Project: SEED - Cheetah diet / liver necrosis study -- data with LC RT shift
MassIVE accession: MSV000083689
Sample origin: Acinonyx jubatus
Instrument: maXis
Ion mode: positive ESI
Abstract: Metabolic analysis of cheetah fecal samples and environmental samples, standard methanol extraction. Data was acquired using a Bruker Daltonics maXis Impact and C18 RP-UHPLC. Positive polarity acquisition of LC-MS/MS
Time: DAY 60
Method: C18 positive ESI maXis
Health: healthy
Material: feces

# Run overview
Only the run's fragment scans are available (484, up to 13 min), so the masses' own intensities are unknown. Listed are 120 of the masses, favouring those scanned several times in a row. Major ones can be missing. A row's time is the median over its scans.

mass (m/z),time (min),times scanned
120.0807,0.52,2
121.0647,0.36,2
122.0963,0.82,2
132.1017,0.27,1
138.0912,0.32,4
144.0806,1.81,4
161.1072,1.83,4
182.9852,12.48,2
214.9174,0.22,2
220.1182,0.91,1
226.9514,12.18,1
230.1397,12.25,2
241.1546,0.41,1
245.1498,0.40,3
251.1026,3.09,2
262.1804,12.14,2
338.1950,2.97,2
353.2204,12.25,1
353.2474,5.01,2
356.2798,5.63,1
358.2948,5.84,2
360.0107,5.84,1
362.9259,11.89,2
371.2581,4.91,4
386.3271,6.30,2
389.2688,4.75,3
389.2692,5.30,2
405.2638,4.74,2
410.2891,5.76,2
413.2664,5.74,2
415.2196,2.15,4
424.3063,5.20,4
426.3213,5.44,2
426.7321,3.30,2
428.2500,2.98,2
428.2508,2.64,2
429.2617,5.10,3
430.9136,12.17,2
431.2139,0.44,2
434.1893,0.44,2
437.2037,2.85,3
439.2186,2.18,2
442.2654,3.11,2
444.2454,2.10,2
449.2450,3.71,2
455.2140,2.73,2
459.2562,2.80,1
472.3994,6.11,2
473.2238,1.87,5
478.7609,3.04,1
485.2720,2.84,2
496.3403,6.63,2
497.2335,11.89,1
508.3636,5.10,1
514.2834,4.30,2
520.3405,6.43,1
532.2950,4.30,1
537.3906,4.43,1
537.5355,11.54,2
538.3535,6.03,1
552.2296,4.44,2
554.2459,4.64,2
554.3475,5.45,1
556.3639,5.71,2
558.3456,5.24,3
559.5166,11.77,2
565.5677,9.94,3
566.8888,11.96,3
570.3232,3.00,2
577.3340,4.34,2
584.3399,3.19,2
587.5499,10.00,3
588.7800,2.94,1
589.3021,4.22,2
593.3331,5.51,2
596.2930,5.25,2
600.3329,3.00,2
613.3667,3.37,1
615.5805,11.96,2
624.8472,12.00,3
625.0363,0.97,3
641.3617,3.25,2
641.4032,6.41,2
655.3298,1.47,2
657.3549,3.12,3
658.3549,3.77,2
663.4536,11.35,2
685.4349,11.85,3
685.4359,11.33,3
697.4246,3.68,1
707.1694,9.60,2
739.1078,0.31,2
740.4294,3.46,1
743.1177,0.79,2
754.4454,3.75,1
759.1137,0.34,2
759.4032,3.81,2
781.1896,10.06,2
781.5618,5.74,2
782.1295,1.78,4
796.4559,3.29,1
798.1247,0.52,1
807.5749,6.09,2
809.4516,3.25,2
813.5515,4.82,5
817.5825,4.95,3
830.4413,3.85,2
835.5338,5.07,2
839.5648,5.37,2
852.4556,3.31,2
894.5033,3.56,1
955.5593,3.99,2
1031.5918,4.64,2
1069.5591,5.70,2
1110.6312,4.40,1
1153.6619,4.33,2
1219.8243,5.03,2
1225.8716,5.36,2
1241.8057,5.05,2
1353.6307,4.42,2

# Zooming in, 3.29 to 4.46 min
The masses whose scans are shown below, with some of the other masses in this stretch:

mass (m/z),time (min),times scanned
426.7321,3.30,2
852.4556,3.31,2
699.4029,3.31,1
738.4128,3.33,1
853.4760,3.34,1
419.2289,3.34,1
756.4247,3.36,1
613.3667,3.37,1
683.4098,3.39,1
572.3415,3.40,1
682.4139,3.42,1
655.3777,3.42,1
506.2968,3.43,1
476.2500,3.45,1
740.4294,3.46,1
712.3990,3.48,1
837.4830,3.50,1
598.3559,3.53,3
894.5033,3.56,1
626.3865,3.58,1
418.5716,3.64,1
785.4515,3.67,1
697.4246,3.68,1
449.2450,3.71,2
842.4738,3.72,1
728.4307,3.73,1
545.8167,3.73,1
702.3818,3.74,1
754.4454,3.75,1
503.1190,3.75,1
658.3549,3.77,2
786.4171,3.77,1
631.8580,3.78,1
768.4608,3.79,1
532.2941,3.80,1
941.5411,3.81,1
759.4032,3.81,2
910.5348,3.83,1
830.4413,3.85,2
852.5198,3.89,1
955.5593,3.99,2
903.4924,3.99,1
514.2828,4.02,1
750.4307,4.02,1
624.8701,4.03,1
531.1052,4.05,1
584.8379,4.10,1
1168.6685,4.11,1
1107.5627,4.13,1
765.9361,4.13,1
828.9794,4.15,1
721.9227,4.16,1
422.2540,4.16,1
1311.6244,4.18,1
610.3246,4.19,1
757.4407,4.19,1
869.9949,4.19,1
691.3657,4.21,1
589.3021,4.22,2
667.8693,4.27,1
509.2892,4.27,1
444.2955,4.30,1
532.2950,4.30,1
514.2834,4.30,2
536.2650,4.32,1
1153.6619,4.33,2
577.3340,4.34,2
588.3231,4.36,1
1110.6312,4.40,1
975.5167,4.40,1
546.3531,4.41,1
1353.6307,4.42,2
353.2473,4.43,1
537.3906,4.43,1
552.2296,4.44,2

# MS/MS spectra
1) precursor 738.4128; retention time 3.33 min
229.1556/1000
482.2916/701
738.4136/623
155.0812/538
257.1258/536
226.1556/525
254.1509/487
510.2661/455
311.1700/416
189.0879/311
By mass alone: 155.0812 C7H11N2O2+.

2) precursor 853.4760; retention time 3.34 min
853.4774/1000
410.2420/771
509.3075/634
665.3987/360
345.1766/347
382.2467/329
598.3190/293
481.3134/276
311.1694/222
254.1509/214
Unassigned.

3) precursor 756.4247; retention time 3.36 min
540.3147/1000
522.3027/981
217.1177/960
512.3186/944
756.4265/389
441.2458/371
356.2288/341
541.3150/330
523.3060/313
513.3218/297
Unknown.

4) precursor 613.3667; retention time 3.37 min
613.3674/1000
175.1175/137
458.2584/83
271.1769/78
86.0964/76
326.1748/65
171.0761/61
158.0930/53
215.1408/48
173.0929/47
Ion C27H49N8O8+, likely [M+H]+ of C27H48N8O8; structure open. Confidence 0.85.
Peaks:
- 86.0964 = C5H12N+
- 158.0930 = C6H12N3O2+
- 171.0761 = C7H11N2O3+
- 173.0929 = C7H13N2O3+
- 215.1408 = C13H17N3+•
- 271.1769 = C12H23N4O3+
- 326.1748 = C20H24NO3+
- 458.2584 = C18H34N8O6+•
- 613.3674 = precursor

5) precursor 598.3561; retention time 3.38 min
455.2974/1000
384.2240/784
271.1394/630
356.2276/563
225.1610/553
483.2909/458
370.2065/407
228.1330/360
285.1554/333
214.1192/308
Ion C27H48N7O8+, likely [M+H]+ of C27H47N7O8; structure open. Confidence 0.79. Class: Polypeptides.
Peaks:
- 214.1192 = C9H16N3O3+
- 228.1330 = C8H16N6O2+•
- 384.2240 = C17H30N5O5+
- 455.2974 = C21H39N6O5+
- 483.2909 = C22H39N6O6+

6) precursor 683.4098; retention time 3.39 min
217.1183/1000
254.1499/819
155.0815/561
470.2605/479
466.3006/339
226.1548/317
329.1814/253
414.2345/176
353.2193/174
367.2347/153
By mass alone: 155.0815 C7H11N2O2+.

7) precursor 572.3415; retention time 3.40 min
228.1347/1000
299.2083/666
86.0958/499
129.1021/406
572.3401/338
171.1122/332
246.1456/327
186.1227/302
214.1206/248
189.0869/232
Ion formula probably C25H46N7O8+. This scan alone may not settle the call. Confidence 0.52.
Peaks:
- 86.0958 = C5H12N+
- 129.1021 = C6H13N2O+
- 171.1122 = C8H15N2O2+
- 186.1227 = C8H16N3O2+
- 189.0869 = C7H13N2O4+
- 228.1347 = C10H18N3O3+
- 299.2083 = C14H27N4O3+
- 572.3401 = precursor

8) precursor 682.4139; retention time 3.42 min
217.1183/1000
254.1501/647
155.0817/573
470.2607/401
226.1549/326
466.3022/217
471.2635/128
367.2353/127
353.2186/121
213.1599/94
Ion formula probably C32H56N7O9+. Confidence 0.58.
Peaks:
- 155.0817 = C7H11N2O2+
- 213.1599 = C11H21N2O2+
- 217.1183 = C9H17N2O4+
- 226.1549 = C11H20N3O2+
- 254.1501 = C12H20N3O3+
- 353.2186 = C17H29N4O4+
- 470.2607 = C21H36N5O7+

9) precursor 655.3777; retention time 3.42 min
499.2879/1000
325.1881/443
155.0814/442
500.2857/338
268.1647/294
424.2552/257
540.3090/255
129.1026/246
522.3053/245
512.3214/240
By mass alone: 155.0814 C7H11N2O2+, 129.1026 C6H13N2O+.

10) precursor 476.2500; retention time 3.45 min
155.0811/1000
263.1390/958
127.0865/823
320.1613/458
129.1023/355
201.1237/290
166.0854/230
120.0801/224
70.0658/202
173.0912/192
Ion C23H34N5O6+, likely [M+H]+ of C23H33N5O6; structure open. This scan alone may not settle the call. Confidence 0.79.
Peaks:
- 70.0658 = C4H8N+
- 120.0801 = C8H10N+
- 127.0865 = C6H11N2O+
- 129.1023 = C6H13N2O+
- 155.0811 = C7H11N2O2+
- 166.0854 = C9H12NO2+
- 173.0912 = C7H13N2O3+
- 201.1237 = C9H17N2O3+
- 263.1390 = C14H19N2O3+
- 320.1613 = C16H22N3O4+

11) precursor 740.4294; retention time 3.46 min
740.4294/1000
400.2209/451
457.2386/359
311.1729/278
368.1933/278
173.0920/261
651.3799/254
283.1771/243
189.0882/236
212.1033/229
By mass alone: 173.0920 C7H13N2O3+.

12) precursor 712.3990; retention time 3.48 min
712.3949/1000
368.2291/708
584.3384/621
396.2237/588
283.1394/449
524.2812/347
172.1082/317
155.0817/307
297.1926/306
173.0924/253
By mass alone: 173.0924 C7H13N2O3+, 172.1082 C7H14N3O2+, 155.0817 C7H11N2O2+.

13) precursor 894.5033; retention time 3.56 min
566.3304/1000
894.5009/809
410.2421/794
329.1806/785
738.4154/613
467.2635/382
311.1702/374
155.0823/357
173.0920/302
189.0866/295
By mass alone: 173.0920 C7H13N2O3+.

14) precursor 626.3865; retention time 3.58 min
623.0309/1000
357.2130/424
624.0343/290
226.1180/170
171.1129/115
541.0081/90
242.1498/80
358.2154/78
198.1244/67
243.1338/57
By mass alone: 171.1129 C8H15N2O2+.

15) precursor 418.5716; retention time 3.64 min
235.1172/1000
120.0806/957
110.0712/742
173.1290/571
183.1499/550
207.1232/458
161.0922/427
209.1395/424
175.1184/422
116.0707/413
By mass alone: 161.0922 C6H13N2O3+, 120.0806 C8H10N+, 116.0707 C5H10NO2+, 110.0712 C5H8N3+. Commonly read as 120.0806 (phenylalanine immonium), 110.0712 (histidine immonium), though other structures fit.

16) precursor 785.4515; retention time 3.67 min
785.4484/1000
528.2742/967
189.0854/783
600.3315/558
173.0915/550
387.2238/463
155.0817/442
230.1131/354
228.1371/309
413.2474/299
By mass alone: 173.0915 C7H13N2O3+, 155.0817 C7H11N2O2+.

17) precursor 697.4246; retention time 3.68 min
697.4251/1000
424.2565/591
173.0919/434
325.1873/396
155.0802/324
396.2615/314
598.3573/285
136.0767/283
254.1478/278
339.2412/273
By mass alone: 173.0919 C7H13N2O3+.

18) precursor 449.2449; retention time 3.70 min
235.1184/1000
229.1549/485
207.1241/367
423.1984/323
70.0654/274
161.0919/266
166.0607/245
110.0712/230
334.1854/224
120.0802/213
Likely magnesium adduct ion: MgC17H37N4O8+. Confidence 0.81.

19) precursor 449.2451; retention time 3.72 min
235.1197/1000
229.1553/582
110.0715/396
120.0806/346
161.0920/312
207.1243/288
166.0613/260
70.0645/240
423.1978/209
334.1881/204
Likely magnesium adduct ion: MgC17H37N4O8+. Confidence 0.81.

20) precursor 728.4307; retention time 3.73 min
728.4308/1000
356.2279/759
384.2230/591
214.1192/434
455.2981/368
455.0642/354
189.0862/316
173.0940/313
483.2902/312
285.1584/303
Unknown.

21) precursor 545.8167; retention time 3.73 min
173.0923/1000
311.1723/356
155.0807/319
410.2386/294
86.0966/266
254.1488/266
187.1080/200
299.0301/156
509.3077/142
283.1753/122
By mass alone: 173.0923 C7H13N2O3+, 86.0966 C5H12N+. Commonly read as 86.0966 (leucine or isoleucine immonium), though other structures fit.

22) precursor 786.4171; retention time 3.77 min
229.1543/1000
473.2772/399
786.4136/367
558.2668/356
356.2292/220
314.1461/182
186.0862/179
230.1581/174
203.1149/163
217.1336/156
Unassigned.

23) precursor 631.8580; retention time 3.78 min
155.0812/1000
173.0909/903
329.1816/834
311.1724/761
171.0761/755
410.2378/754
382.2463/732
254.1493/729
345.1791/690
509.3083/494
By mass alone: 171.0761 C7H11N2O3+, 155.0812 C7H11N2O2+.

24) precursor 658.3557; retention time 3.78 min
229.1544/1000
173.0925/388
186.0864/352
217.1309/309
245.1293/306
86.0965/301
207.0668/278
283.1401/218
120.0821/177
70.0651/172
By mass alone: 86.0965 C5H12N+, 70.0651 C4H8N+. Commonly read as 86.0965 (leucine or isoleucine immonium), 70.0651 (proline immonium), though other structures fit.

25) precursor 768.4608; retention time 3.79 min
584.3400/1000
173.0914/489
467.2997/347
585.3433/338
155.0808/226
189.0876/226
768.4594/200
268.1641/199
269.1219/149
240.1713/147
By mass alone: 173.0914 C7H13N2O3+.

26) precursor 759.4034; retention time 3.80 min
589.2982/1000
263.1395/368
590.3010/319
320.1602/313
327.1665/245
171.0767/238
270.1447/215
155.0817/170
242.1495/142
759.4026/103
Ion C36H55N8O10+, likely [M+H]+ of C36H54N8O10; structure open. Confidence 0.80.
Peaks:
- 155.0817 = C7H11N2O2+
- 171.0767 = C7H11N2O3+
- 242.1495 = C11H20N3O3+
- 263.1395 = C14H19N2O3+
- 270.1447 = C12H20N3O4+
- 320.1602 = C16H22N3O4+
- 759.4026 = precursor

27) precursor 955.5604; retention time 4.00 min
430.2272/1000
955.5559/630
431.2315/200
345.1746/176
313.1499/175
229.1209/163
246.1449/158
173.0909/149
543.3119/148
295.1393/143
No confident match or formula.

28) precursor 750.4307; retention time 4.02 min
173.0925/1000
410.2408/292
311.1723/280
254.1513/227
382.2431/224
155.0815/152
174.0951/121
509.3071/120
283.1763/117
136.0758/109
By mass alone: 173.0925 C7H13N2O3+, 155.0815 C7H11N2O2+, 136.0758 C8H10NO+.

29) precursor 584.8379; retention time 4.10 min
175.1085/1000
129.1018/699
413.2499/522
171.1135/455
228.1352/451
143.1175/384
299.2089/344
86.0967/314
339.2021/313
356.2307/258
By mass alone: 143.1175 C7H15N2O+, 86.0967 C5H12N+. Commonly read as 86.0967 (leucine or isoleucine immonium), though other structures fit.

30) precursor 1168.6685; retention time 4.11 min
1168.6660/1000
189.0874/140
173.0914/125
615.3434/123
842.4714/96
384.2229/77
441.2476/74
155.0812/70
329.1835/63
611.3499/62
By mass alone: 173.0914 C7H13N2O3+, 155.0812 C7H11N2O2+.

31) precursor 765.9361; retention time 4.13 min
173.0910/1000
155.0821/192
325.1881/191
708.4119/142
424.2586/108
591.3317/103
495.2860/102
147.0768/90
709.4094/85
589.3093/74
By mass alone: 147.0768 C5H11N2O3+.

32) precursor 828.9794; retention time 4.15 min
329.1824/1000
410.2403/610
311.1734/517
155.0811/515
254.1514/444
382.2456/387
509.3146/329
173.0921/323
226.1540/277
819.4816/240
By mass alone: 173.0921 C7H13N2O3+, 155.0811 C7H11N2O2+.

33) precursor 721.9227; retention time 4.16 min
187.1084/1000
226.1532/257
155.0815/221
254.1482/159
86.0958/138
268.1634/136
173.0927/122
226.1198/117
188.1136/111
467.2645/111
By mass alone: 155.0815 C7H11N2O2+, 86.0958 C5H12N+.

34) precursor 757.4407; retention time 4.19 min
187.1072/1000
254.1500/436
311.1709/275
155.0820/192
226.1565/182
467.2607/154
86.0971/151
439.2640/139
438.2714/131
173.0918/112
By mass alone: 173.0918 C7H13N2O3+, 155.0820 C7H11N2O2+.

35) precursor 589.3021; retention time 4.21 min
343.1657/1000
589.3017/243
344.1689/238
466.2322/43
[M+H]+ of C33H40N4O6; best candidate, uncertain: C=CC1=C(C)C(CC2=NC(=Cc3[nH]c(CC4NC(=O)C(C)=C4CC)c(C)c3CCC(=O)O)C(CCC(=O)O)=C2C)NC1=O. Confidence 0.55. Class: Tetrapyrroles and derivatives.
Possible structures for C33H40N4O6 [M+H]+ (probability):
- C=CC1=C(C)C(CC2=NC(=Cc3[nH]c(CC4NC(=O)C(C)=C4CC)c(C)c3CCC(=O)O)C(CCC(=O)O)=C2C)NC1=O, p=55%
- other, p=45%
Peaks:
- 343.1657 = C19H23N2O4+
- 466.2322 = C26H32N3O5+
- 589.3017 = precursor

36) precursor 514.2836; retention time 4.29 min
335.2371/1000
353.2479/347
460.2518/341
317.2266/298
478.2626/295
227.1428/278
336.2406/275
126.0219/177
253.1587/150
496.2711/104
Likely 7-oxo-taurodeoxycholate, CC(CCC(=O)NCCS(=O)(=O)O)C1CCC2C3C(=O)CC4CC(O)CCC4(C)C3CC(O)C12C (C26H43NO7S, [M+H]+). Confidence 0.70. Class: Steroids and steroid derivatives.
Possible structures for C26H43NO7S [M+H]+ (probability):
- 7-oxo-taurodeoxycholate, CC(CCC(=O)NCCS(=O)(=O)O)C1CCC2C3C(=O)CC4CC(O)CCC4(C)C3CC(O)C12C, p=70%
- other, p=30%
Peaks:
- 126.0219 = C2H8NO3S+
- 227.1428 = C16H19O+
- 253.1587 = C18H21O+
- 317.2266 = C24H29+
- 335.2371 = C24H31O+
- 353.2479 = C24H33O2+
- 460.2518 = C26H38NO4S+ (loss of 3 H2O)
- 478.2626 = C26H40NO5S+ (loss of 2 H2O)
- 496.2711 = C26H42NO6S+ (loss of H2O)

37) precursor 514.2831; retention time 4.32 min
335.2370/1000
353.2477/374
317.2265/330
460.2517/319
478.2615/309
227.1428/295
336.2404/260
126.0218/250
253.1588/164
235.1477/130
Likely 7-oxo-taurodeoxycholate, CC(CCC(=O)NCCS(=O)(=O)O)C1CCC2C3C(=O)CC4CC(O)CCC4(C)C3CC(O)C12C (C26H43NO7S, [M+H]+). Confidence 0.70.
Possible structures for C26H43NO7S [M+H]+ (probability):
- 7-oxo-taurodeoxycholate, CC(CCC(=O)NCCS(=O)(=O)O)C1CCC2C3C(=O)CC4CC(O)CCC4(C)C3CC(O)C12C, p=70%
- other, p=30%
Peaks:
- 126.0218 = C2H8NO3S+
- 227.1428 = C16H19O+
- 235.1477 = C18H19+
- 253.1588 = C18H21O+
- 317.2265 = C24H29+
- 335.2370 = C24H31O+
- 353.2477 = C24H33O2+
- 460.2517 = C26H38NO4S+ (loss of 3 H2O)
- 478.2615 = C26H40NO5S+ (loss of 2 H2O)

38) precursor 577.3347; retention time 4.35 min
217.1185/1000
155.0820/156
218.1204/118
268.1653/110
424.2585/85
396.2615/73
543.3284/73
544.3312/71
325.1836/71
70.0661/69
Unassigned.

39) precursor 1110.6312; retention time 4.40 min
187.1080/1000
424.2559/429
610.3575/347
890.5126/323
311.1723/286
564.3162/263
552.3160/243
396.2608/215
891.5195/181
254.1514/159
Not annotated.

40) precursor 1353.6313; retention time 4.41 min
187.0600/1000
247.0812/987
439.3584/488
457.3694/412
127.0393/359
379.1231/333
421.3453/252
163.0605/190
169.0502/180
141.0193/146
Ion formula probably C63H101O31+. Confidence 0.89. Class: Organooxygen compounds.
Peaks:
- 127.0393 = C6H7O3+
- 163.0605 = C6H11O5+
- 169.0502 = C8H9O4+
- 187.0600 = C8H11O5+
- 247.0812 = C10H15O7+
- 379.1231 = C15H23O11+
- 421.3453 = C30H45O+
- 439.3584 = C30H47O2+

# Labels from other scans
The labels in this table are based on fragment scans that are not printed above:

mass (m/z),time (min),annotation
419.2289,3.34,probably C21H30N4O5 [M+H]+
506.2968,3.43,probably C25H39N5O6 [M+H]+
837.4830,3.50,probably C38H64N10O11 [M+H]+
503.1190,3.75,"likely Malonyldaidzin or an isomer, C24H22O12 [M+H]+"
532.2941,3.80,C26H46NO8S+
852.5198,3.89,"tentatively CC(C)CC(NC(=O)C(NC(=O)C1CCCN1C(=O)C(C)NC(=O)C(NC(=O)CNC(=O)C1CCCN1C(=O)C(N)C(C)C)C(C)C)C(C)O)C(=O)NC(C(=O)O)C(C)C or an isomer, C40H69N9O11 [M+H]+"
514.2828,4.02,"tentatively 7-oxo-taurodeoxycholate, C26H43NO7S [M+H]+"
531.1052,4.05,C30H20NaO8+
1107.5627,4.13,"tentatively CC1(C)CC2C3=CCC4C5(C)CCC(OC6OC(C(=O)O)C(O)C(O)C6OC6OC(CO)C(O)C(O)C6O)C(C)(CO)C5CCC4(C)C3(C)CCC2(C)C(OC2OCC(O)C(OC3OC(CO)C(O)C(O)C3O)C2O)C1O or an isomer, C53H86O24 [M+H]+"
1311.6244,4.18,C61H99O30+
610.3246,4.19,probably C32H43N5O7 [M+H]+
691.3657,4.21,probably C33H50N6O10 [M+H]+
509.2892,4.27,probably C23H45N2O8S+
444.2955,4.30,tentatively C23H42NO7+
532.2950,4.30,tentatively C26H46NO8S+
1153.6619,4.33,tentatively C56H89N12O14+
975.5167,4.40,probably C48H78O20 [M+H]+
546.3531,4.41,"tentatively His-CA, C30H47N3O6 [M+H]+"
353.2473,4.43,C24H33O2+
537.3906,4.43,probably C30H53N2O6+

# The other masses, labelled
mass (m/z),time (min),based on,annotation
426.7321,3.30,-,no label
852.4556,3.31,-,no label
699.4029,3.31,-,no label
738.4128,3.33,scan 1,no label
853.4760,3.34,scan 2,no label
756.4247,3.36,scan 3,no label
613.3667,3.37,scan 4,probably C27H48N8O8 [M+H]+
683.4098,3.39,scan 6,no label
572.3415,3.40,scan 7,tentatively C25H46N7O8+
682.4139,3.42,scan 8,tentatively C32H56N7O9+
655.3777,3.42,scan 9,no label
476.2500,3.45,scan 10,probably C23H33N5O6 [M+H]+
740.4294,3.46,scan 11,no label
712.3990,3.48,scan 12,no label
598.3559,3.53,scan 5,probably C27H47N7O8 [M+H]+
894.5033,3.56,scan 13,no label
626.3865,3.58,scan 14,no label
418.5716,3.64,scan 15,no label
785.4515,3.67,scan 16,no label
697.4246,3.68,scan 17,no label
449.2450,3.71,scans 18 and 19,probably a magnesium adduct ion
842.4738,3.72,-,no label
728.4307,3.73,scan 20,no label
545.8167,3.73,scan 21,no label
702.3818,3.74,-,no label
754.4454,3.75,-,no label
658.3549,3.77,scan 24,no label
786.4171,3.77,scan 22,no label
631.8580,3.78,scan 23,no label
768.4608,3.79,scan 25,no label
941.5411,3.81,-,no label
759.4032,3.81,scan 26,probably C36H54N8O10 [M+H]+
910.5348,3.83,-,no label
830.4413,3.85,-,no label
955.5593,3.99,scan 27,no label
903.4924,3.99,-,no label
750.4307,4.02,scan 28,no label
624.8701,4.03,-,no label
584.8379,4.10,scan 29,no label
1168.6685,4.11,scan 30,no label
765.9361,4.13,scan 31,no label
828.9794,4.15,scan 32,no label
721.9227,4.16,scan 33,no label
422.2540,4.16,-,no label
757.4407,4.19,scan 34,no label
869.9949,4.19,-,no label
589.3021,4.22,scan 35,"tentatively C=CC1=C(C)C(CC2=NC(=Cc3[nH]c(CC4NC(=O)C(C)=C4CC)c(C)c3CCC(=O)O)C(CCC(=O)O)=C2C)NC1=O, C33H40N4O6 [M+H]+"
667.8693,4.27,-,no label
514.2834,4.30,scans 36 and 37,"likely 7-oxo-taurodeoxycholate, C26H43NO7S [M+H]+"
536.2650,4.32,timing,probably [M+Na]+ of the molecule that gives 514.2834 (likely 7-oxo-taurodeoxycholate)
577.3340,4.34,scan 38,no label
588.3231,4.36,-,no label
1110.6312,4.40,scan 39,no label
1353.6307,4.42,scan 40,tentatively C63H101O31+
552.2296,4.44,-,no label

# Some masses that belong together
- At 4.30 min, 2 masses probably come from one molecule, likely 7-oxo-taurodeoxycholate (C26H43NO7S): 514.2834 [M+H]+ and 536.2650 [M+Na]+.